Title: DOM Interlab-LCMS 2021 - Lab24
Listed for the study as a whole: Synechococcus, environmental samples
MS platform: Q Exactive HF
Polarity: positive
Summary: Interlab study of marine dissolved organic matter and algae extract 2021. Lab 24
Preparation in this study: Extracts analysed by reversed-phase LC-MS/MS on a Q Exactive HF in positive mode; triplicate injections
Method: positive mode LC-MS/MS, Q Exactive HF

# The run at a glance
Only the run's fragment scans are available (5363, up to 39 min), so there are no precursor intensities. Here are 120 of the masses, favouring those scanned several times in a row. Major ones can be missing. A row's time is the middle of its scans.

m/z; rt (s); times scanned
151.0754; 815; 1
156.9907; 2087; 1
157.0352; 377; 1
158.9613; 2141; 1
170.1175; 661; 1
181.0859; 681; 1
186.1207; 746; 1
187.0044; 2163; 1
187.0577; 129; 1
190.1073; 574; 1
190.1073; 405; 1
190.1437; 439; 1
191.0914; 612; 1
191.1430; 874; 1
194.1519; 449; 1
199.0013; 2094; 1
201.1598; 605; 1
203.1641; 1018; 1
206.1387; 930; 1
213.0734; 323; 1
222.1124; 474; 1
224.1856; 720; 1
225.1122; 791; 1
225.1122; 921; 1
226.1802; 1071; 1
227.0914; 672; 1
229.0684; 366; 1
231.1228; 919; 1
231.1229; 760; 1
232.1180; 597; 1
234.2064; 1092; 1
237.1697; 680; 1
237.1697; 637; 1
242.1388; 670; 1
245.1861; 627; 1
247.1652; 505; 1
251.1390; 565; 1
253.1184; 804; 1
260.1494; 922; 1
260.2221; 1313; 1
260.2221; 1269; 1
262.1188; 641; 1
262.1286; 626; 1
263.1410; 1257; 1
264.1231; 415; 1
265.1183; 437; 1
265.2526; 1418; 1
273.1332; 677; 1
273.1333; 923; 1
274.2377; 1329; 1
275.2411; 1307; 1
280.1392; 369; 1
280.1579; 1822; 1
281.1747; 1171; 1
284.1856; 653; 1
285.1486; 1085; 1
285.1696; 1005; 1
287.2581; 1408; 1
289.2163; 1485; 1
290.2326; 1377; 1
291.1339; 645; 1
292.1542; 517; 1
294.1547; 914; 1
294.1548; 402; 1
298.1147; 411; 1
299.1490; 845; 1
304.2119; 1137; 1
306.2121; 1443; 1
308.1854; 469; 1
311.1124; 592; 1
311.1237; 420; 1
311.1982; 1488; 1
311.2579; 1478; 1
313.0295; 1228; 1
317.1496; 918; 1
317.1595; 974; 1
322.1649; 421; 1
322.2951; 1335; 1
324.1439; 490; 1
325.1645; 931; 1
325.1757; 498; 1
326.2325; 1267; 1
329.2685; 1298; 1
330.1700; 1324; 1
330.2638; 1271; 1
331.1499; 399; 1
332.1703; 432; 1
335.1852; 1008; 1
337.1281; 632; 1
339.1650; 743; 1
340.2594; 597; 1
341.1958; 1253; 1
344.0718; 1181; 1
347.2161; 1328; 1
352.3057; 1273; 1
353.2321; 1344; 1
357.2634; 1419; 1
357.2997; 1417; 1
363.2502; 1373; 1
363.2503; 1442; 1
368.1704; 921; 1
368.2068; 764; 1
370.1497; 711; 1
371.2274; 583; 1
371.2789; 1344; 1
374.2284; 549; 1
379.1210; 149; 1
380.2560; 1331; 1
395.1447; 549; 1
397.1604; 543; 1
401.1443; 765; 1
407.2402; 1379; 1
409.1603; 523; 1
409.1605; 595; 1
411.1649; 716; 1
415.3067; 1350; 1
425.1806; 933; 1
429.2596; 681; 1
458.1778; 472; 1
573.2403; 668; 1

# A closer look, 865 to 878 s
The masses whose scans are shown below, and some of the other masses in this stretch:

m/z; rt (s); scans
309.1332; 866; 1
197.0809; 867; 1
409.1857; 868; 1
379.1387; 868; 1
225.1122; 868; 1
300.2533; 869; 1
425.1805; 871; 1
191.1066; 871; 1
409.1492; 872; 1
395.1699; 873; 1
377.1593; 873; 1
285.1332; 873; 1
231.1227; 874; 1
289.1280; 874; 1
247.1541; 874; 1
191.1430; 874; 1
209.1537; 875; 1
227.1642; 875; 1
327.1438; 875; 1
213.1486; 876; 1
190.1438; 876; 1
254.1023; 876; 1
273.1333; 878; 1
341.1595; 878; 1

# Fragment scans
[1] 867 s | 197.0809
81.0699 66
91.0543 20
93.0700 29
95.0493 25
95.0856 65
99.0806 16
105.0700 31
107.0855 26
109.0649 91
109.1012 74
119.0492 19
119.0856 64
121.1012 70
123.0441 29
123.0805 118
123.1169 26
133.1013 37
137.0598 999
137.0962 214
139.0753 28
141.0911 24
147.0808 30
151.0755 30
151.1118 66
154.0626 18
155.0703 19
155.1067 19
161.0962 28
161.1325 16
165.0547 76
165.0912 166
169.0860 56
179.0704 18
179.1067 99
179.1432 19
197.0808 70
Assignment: The ion is C10H13O4+. (p = 1.00).
Peaks: 81.0699 C6H9+; 95.0856 C7H11+; 109.0649 C7H9O+ (C3H4O3 lost); 109.1012 C8H13+ (C2O4 lost); 119.0856 C9H11+ (CH2O4 lost); 123.0805 C8H11O+ (C2H2O3 lost); 137.0598 C8H9O2+ (C2H4O2 lost); 165.0547 C9H9O3+ (CH4O lost); 169.0860 C9H13O3+ (CO lost); 197.0808 C10H13O4+ precursor

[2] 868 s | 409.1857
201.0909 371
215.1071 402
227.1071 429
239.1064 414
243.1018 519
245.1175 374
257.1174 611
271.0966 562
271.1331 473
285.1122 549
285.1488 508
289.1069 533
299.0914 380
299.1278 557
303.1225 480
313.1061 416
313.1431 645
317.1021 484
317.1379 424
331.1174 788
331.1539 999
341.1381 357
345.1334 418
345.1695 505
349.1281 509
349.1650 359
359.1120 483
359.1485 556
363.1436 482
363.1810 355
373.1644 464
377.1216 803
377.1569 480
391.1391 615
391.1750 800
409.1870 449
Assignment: Likely formula C21H28O8 ([M+H]+, ion C21H29O8+). (p = 0.92).
Peaks: 201.0909 C13H13O2+; 215.1071 C14H15O2+; 227.1071 C15H15O2+; 243.1018 C15H15O3+; 245.1175 C15H17O3+; 257.1174 C16H17O3+; 271.1331 C17H19O3+; 285.1488 C18H21O3+; 289.1069 C16H17O5+; 299.1278 C18H19O4+; 303.1225 C17H19O5+; 313.1431 C19H21O4+; 317.1379 C18H21O5+ (C3H8O3 lost); 331.1174 C18H19O6+; 331.1539 C19H23O5+ (C2H6O3 lost); 341.1381 C20H21O5+; 345.1334 C19H21O6+; 345.1695 C20H25O5+ (CH2O2 + H2O lost); 349.1281 C18H21O7+ (C3H8O lost); 349.1650 C19H25O6+ (C2H4O2 lost); 359.1485 C20H23O6+; 363.1436 C19H23O7+ (C2H6O lost); 363.1810 C20H27O6+ (CH2O2 lost); 373.1644 C21H25O6+ (2 H2O lost); 391.1750 C21H27O7+ (H2O lost); 409.1870 C21H29O8+ precursor

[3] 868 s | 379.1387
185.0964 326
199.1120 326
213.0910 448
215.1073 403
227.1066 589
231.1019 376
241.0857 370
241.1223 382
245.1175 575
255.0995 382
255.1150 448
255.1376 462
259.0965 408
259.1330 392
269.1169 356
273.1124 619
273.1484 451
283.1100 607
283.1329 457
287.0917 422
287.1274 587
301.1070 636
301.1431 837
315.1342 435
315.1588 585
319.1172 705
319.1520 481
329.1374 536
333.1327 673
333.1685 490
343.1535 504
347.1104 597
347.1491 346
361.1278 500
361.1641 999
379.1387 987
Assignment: Best ion formula, uncertain: C19H23O8+. (p = 0.79).
Peaks: 185.0964 C13H13O+; 199.1120 C14H15O+; 213.0910 C14H13O2+; 215.1073 C14H15O2+; 227.1066 C15H15O2+; 231.1019 C14H15O3+; 241.0857 C15H13O3+; 241.1223 C16H17O2+; 245.1175 C15H17O3+; 255.1376 C17H19O2+; 259.0965 C15H15O4+; 259.1330 C16H19O3+; 269.1169 C17H17O3+; 273.1124 C16H17O4+; 273.1484 C17H21O3+; 283.1329 C18H19O3+ (CH4O5 lost); 287.0917 C16H15O5+ (C3H8O3 lost); 287.1274 C17H19O4+ (C2H4O4 lost); 301.1070 C17H17O5+ (C2H6O3 lost); 301.1431 C18H21O4+ (CH2O4 lost); 319.1172 C17H19O6+ (C2H4O2 lost); 333.1327 C18H21O6+ (CH2O2 lost); 361.1278 C19H21O7+ (H2O lost); 379.1387 C19H23O8+ precursor

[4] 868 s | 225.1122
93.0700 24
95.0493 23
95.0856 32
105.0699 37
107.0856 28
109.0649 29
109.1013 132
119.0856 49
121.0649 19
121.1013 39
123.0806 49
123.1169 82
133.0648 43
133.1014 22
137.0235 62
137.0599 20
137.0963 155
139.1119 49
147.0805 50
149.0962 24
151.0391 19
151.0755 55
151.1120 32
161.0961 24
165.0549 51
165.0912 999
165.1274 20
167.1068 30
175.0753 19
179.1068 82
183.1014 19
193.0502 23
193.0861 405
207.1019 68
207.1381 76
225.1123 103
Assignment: The ion is C12H17O4+. (p = 1.00).
Peaks: 109.1013 C8H13+; 119.0856 C9H11+; 123.0806 C8H11O+; 123.1169 C9H15+; 133.0648 C9H9O+ (C3H8O3 lost); 137.0235 C7H5O3+ (C5H12O lost); 137.0963 C9H13O+ (C3H4O3 lost); 139.1119 C9H15O+ (C3H2O3 lost); 147.0805 C10H11O+ (C2H6O3 lost); 151.0755 C9H11O2+ (C3H6O2 lost); 165.0549 C9H9O3+ (C3H8O lost); 165.0912 C10H13O2+ (C2H4O2 lost); 179.1068 C11H15O2+ (CH2O2 lost); 193.0861 C11H13O3+ (CH4O lost); 207.1019 C12H15O3+ (H2O lost); 225.1123 C12H17O4+ precursor

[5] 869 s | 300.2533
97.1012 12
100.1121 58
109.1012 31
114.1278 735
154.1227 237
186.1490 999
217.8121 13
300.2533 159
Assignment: Best ion formula, uncertain: C17H34NO3+. (p = 0.86).
Peaks: 100.1121 C6H14N+; 114.1278 C7H16N+; 154.1227 C9H16NO+; 186.1490 C10H20NO2+; 300.2533 C17H34NO3+ precursor

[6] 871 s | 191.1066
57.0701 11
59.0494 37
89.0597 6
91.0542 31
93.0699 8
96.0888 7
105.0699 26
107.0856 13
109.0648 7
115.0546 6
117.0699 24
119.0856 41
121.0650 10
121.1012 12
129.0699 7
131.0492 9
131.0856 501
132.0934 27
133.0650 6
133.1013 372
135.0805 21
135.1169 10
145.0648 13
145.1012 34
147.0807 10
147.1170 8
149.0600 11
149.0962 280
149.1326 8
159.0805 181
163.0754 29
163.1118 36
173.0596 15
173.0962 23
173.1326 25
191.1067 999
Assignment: The ion is C12H15O2+. (p = 1.00).
Peaks: 59.0494 C3H7O+; 91.0542 C7H7+; 105.0699 C8H9+ (C4H6O2 lost); 117.0699 C9H9+ (C3H6O2 lost); 119.0856 C9H11+ (C3H4O2 lost); 131.0856 C10H11+ (C2H4O2 lost); 133.1013 C10H13+ (C2H2O2 lost); 135.0805 C9H11O+ (C3H4O lost); 145.1012 C11H13+ (CH2O2 lost); 149.0962 C10H13O+ (C2H2O lost); 159.0805 C11H11O+ (CH4O lost); 163.0754 C10H11O2+ (C2H4 lost); 163.1118 C11H15O+ (CO lost); 173.0962 C12H13O+ (H2O lost); 191.1067 C12H15O2+ precursor

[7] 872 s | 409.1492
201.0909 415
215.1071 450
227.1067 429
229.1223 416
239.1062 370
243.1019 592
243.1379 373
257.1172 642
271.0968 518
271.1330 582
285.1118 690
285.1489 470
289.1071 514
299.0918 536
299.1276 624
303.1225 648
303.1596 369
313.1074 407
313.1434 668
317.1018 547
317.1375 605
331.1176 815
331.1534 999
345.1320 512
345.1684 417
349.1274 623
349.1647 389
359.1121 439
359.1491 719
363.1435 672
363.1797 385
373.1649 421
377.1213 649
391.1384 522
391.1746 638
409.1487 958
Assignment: Likely formula C20H24O9 ([M+H]+, ion C20H25O9+). (p = 0.87).
Peaks: 201.0909 C13H13O2+; 215.1071 C14H15O2+; 227.1067 C15H15O2+; 229.1223 C15H17O2+; 239.1062 C16H15O2+; 243.1019 C15H15O3+; 243.1379 C16H19O2+; 257.1172 C16H17O3+; 271.0968 C16H15O4+; 271.1330 C17H19O3+; 285.1118 C17H17O4+; 285.1489 C18H21O3+; 289.1071 C16H17O5+; 299.0918 C17H15O5+; 299.1276 C18H19O4+; 303.1225 C17H19O5+; 303.1596 C18H23O4+; 313.1074 C18H17O5+; 313.1434 C19H21O4+ (CH4O5 lost); 317.1018 C17H17O6+ (C3H8O3 lost); 331.1176 C18H19O6+ (C2H6O3 lost); 331.1534 C19H23O5+ (CH2O4 lost); 359.1121 C19H19O7+; 363.1435 C19H23O7+ (CH2O2 lost); 391.1384 C20H23O8+ (H2O lost); 409.1487 C20H25O9+ precursor

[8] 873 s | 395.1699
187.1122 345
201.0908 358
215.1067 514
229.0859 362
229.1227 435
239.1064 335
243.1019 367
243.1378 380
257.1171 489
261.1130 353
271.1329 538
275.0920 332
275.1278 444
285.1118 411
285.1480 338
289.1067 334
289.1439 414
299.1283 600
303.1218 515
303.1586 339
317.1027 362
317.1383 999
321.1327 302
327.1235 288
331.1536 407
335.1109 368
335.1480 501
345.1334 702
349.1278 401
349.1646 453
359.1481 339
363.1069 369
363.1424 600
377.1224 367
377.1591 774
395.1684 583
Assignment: Likely formula C20H26O8 ([M+H]+, ion C20H27O8+). (p = 0.99).
Peaks: 187.1122 C13H15O+; 201.0908 C13H13O2+; 215.1067 C14H15O2+; 229.0859 C14H13O3+; 229.1227 C15H17O2+; 243.1019 C15H15O3+; 243.1378 C16H19O2+; 257.1171 C16H17O3+; 261.1130 C15H17O4+; 271.1329 C17H19O3+; 275.0920 C15H15O5+; 275.1278 C16H19O4+; 285.1118 C17H17O4+; 285.1480 C18H21O3+; 289.1067 C16H17O5+; 289.1439 C17H21O4+; 299.1283 C18H19O4+; 303.1586 C18H23O4+ (C2H4O4 lost); 317.1027 C17H17O6+; 317.1383 C18H21O5+ (C2H6O3 lost); 321.1327 C17H21O6+ (C3H6O2 lost); 327.1235 C19H19O5+; 331.1536 C19H23O5+ (CH2O2 + H2O lost); 345.1334 C19H21O6+; 349.1278 C18H21O7+ (C2H6O lost); 349.1646 C19H25O6+ (CH2O2 lost); 359.1481 C20H23O6+ (2 H2O lost); 377.1591 C20H25O7+ (H2O lost); 395.1684 C20H27O8+ precursor

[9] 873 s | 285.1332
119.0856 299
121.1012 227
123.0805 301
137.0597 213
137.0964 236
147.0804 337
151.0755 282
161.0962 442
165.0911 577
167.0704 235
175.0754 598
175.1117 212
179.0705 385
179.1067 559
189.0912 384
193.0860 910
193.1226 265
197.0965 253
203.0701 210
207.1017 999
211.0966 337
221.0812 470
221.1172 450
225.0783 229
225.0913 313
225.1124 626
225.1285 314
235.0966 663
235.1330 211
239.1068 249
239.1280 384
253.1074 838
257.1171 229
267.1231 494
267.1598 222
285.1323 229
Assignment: Likely formula C14H20O6 ([M+H]+, ion C14H21O6+). (p = 0.89).
Peaks: 119.0856 C9H11+; 121.1012 C9H13+; 123.0805 C8H11O+; 137.0597 C8H9O2+; 137.0964 C9H13O+; 147.0804 C10H11O+; 151.0755 C9H11O2+; 161.0962 C11H13O+; 165.0911 C10H13O2+; 167.0704 C9H11O3+; 175.0754 C11H11O2+; 175.1117 C12H15O+; 179.0705 C10H11O3+; 179.1067 C11H15O2+; 189.0912 C12H13O2+; 193.0860 C11H13O3+ (C3H8O3 lost); 193.1226 C12H17O2+ (C2H4O4 lost); 203.0701 C12H11O3+; 207.1017 C12H15O3+ (C2H6O3 lost); 211.0966 C11H15O4+ (C3H6O2 lost); 221.0812 C12H13O4+; 221.1172 C13H17O3+ (CH2O2 + H2O lost); 225.1124 C12H17O4+ (C2H4O2 lost); 235.0966 C13H15O4+; 239.1280 C13H19O4+ (CH2O2 lost); 253.1074 C13H17O5+ (CH4O lost); 267.1231 C14H19O5+ (H2O lost); 285.1323 C14H21O6+ precursor

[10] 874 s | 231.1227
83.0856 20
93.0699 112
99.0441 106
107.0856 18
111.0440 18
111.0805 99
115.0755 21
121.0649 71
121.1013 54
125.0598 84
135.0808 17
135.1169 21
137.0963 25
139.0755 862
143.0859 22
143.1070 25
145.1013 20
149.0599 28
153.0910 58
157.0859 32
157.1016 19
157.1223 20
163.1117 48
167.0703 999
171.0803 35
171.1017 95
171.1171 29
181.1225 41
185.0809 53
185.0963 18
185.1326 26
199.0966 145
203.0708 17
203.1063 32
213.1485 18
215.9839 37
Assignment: Likely formula C11H18O5 ([M+H]+, ion C11H19O5+). (p = 0.93).
Peaks: 93.0699 C7H9+; 99.0441 C5H7O2+; 111.0805 C7H11O+; 121.0649 C8H9O+; 121.1013 C9H13+; 125.0598 C7H9O2+; 139.0755 C8H11O2+ (C3H8O3 lost); 153.0910 C9H13O2+ (C2H6O3 lost); 167.0703 C9H11O3+; 171.1017 C9H15O3+ (C2H4O2 lost); 185.0809 C9H13O4+ (C2H6O lost); 199.0966 C10H15O4+ (CH4O lost)

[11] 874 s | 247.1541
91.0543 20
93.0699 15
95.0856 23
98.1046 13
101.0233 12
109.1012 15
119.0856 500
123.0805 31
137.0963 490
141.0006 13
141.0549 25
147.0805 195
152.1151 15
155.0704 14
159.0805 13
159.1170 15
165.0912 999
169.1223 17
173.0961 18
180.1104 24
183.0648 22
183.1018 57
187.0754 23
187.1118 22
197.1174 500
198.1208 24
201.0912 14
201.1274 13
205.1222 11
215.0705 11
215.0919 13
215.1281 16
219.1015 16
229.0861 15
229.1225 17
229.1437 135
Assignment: Likely formula C12H22O5 ([M+H]+, ion C12H23O5+). (p = 1.00).
Peaks: 119.0856 C9H11+; 137.0963 C9H13O+; 147.0805 C10H11O+; 165.0912 C10H13O2+; 183.1018 C10H15O3+; 197.1174 C11H17O3+; 229.1437 C12H21O4+ (H2O lost)

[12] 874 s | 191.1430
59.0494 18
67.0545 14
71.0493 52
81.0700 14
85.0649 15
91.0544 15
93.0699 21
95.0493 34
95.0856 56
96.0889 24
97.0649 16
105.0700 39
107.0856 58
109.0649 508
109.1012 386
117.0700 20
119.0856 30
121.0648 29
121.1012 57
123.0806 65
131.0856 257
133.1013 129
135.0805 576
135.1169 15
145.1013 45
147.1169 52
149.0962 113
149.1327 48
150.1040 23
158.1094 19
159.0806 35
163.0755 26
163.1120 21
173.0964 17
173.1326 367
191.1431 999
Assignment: The ion is C13H19O+. (p = 1.00).
Peaks: 71.0493 C4H7O+; 95.0493 C6H7O+ (C7H12 lost); 95.0856 C7H11+ (C6H8O lost); 105.0700 C8H9+ (C5H10O lost); 107.0856 C8H11+ (C5H8O lost); 109.0649 C7H9O+ (C6H10 lost); 109.1012 C8H13+ (C5H6O lost); 119.0856 C9H11+ (C4H8O lost); 121.0648 C8H9O+ (C5H10 lost); 121.1012 C9H13+ (C4H6O lost); 123.0806 C8H11O+ (C5H8 lost); 131.0856 C10H11+ (C3H8O lost); 133.1013 C10H13+ (C3H6O lost); 135.0805 C9H11O+ (C4H8 lost); 145.1013 C11H13+ (C2H6O lost); 147.1169 C11H15+ (C2H4O lost); 149.0962 C10H13O+ (C3H6 lost); 149.1327 C11H17+ (C2H2O lost); 173.1326 C13H17+ (H2O lost); 191.1431 C13H19O+ precursor

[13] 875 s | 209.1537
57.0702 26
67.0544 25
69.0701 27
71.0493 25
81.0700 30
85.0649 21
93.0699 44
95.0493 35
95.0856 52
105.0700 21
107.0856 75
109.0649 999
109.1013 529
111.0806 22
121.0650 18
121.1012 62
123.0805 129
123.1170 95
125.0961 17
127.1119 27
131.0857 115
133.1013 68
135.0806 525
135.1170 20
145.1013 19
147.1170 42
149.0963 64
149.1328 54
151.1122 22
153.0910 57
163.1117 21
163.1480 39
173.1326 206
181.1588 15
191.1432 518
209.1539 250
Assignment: The ion is C13H21O2+. (p = 1.00).
Peaks: 93.0699 C7H9+; 95.0856 C7H11+; 107.0856 C8H11+; 109.0649 C7H9O+; 109.1013 C8H13+; 121.1012 C9H13+ (C4H8O2 lost); 123.0805 C8H11O+ (C5H10O lost); 123.1170 C9H15+ (C4H6O2 lost); 131.0857 C10H11+; 133.1013 C10H13+ (C3H8O2 lost); 135.0806 C9H11O+ (C4H10O lost); 147.1170 C11H15+ (C2H6O2 lost); 149.0963 C10H13O+ (C3H8O lost); 149.1328 C11H17+ (C2H4O2 lost); 153.0910 C9H13O2+ (C4H8 lost); 173.1326 C13H17+ (2 H2O lost); 191.1432 C13H19O+ (H2O lost); 209.1539 C13H21O2+ precursor

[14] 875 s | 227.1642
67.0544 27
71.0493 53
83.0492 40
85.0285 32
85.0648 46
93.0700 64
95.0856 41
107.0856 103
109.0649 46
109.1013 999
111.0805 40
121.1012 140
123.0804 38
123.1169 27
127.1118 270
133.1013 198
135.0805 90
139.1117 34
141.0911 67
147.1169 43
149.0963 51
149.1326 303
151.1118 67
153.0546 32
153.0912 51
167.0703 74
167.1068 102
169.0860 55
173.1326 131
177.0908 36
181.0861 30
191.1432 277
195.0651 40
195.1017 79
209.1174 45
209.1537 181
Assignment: Likely formula C13H22O3 ([M+H]+, ion C13H23O3+). (p = 0.90).
Peaks: 71.0493 C4H7O+; 83.0492 C5H7O+; 85.0648 C5H9O+; 93.0700 C7H9+; 95.0856 C7H11+; 107.0856 C8H11+; 109.0649 C7H9O+; 109.1013 C8H13+; 121.1012 C9H13+; 127.1118 C8H15O+; 133.1013 C10H13+; 141.0911 C8H13O2+ (C5H10O lost); 147.1169 C11H15+; 149.0963 C10H13O+; 149.1326 C11H17+ (C2H6O3 lost); 151.1118 C10H15O+ (C3H8O2 lost); 153.0912 C9H13O2+ (C4H10O lost); 167.1068 C10H15O2+ (C3H8O lost); 169.0860 C9H13O3+ (C4H10 lost); 173.1326 C13H17+ (3 H2O lost); 191.1432 C13H19O+ (2 H2O lost); 209.1537 C13H21O2+ (H2O lost)

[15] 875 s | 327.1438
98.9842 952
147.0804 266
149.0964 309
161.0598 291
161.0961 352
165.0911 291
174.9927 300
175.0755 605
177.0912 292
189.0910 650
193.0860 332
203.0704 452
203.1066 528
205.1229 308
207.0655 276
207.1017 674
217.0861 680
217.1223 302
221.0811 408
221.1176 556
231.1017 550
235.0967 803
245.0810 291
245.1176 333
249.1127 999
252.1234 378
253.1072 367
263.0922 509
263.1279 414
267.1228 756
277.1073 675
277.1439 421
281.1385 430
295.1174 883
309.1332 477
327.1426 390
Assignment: Likely formula C16H22O7 ([M+H]+, ion C16H23O7+). (p = 0.85).
Peaks: 147.0804 C10H11O+; 149.0964 C10H13O+; 161.0598 C10H9O2+; 161.0961 C11H13O+; 165.0911 C10H13O2+; 175.0755 C11H11O2+; 177.0912 C11H13O2+; 189.0910 C12H13O2+; 193.0860 C11H13O3+; 203.1066 C13H15O2+; 205.1229 C13H17O2+; 207.0655 C11H11O4+; 207.1017 C12H15O3+; 217.0861 C13H13O3+; 217.1223 C14H17O2+; 221.0811 C12H13O4+; 221.1176 C13H17O3+; 231.1017 C14H15O3+; 235.0967 C13H15O4+ (C3H8O3 lost); 245.0810 C14H13O4+; 245.1176 C15H17O3+; 249.1127 C14H17O4+ (C2H6O3 lost); 253.1072 C13H17O5+ (C3H6O2 lost); 263.0922 C14H15O5+; 263.1279 C15H19O4+ (CH2O2 + H2O lost); 267.1228 C14H19O5+ (C2H4O2 lost); 277.1073 C15H17O5+; 281.1385 C15H21O5+ (CH2O2 lost); 295.1174 C15H19O6+ (CH4O lost); 309.1332 C16H21O6+ (H2O lost); 327.1426 C16H23O7+ precursor

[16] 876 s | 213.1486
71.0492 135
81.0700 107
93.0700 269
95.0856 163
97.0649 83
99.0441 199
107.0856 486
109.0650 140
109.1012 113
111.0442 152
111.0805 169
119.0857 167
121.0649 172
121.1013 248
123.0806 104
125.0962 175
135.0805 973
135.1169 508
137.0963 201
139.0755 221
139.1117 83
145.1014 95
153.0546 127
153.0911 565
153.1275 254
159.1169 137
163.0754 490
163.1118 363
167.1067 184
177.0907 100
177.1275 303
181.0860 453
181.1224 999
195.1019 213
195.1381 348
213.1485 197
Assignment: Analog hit: 5-Dodecanolide | CCCCCCCC1CCCC(=O)O1 | [M+H]+ | delta +13.9793 | +O -H2. 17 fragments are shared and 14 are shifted. So [M+H]+ of C12H20O3. The formula is firmer than the structure.
Peaks: 71.0492 C4H7O+; 81.0700 C6H9+; 93.0700 C7H9+; 95.0856 C7H11+; 97.0649 C6H9O+; 99.0441 C5H7O2+; 107.0856 C8H11+; 109.0650 C7H9O+; 109.1012 C8H13+; 111.0442 C6H7O2+; 111.0805 C7H11O+; 121.1013 C9H13+ (C3H8O3 lost); 123.0806 C8H11O+ (C4H10O2 lost); 125.0962 C8H13O+ (C4H8O2 lost); 135.0805 C9H11O+; 135.1169 C10H15+ (C2H6O3 lost); 137.0963 C9H13O+ (C3H8O2 lost); 139.0755 C8H11O2+ (C4H10O lost); 139.1117 C9H15O+ (C3H6O2 lost); 145.1014 C11H13+; 153.0911 C9H13O2+ (C3H8O lost); 153.1275 C10H17O+ (C2H4O2 lost); 163.1118 C11H15O+; 167.1067 C10H15O2+ (C2H6O lost); 177.1275 C12H17O+ (2 H2O lost); 181.1224 C11H17O2+ (CH4O lost); 195.1381 C12H19O2+ (H2O lost); 213.1485 C12H21O3+ precursor

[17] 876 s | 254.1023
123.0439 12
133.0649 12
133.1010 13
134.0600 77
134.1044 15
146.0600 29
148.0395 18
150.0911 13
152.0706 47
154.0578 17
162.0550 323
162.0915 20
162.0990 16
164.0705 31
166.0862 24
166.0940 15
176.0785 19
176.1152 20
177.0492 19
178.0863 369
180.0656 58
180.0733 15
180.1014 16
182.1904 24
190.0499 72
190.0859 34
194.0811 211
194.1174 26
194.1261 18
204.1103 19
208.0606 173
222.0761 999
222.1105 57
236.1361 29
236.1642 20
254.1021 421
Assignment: The ion is C12H16NO5+. (p = 1.00).
Peaks: 134.0600 C8H8NO+; 152.0706 C8H10NO2+; 162.0550 C9H8NO2+ (C3H8O3 lost); 178.0863 C10H12NO2+ (C2H4O3 lost); 180.0656 C9H10NO3+ (C3H6O2 lost); 190.0499 C10H8NO3+; 194.0811 C10H12NO3+ (C2H4O2 lost); 208.0606 C10H10NO4+ (C2H6O lost); 222.0761 C11H12NO4+ (CH4O lost); 254.1021 C12H16NO5+ precursor

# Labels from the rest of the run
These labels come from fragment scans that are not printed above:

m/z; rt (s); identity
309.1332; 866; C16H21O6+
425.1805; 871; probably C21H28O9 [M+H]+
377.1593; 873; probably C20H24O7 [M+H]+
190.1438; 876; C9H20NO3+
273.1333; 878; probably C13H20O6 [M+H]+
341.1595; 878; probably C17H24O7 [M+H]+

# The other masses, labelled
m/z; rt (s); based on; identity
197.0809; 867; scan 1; C10H13O4+
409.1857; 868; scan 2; probably C21H28O8 [M+H]+
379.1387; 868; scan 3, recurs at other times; tentatively C19H23O8+ (perhaps background, or a peak's tail)
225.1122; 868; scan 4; C12H17O4+
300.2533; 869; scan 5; tentatively C17H34NO3+
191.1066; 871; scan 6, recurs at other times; C12H15O2+ (perhaps background, or a peak's tail)
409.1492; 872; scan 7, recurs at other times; probably C20H24O9 [M+H]+ (perhaps background, or a peak's tail)
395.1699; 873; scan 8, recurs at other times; probably C20H26O8 [M+H]+ (perhaps background, or a peak's tail)
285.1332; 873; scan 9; probably C14H20O6 [M+H]+
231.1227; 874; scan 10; probably C11H18O5 [M+H]+
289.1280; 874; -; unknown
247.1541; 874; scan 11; probably C12H22O5 [M+H]+
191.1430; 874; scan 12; C13H19O+
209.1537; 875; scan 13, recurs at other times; C13H21O2+ (perhaps background, or a peak's tail)
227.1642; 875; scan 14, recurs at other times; probably C13H22O3 [M+H]+ (perhaps background, or a peak's tail)
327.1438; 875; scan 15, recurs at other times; probably C16H22O7 [M+H]+ (perhaps background, or a peak's tail)
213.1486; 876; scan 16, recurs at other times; probably C12H20O3 [M+H]+ (perhaps background, or a peak's tail)
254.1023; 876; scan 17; C12H16NO5+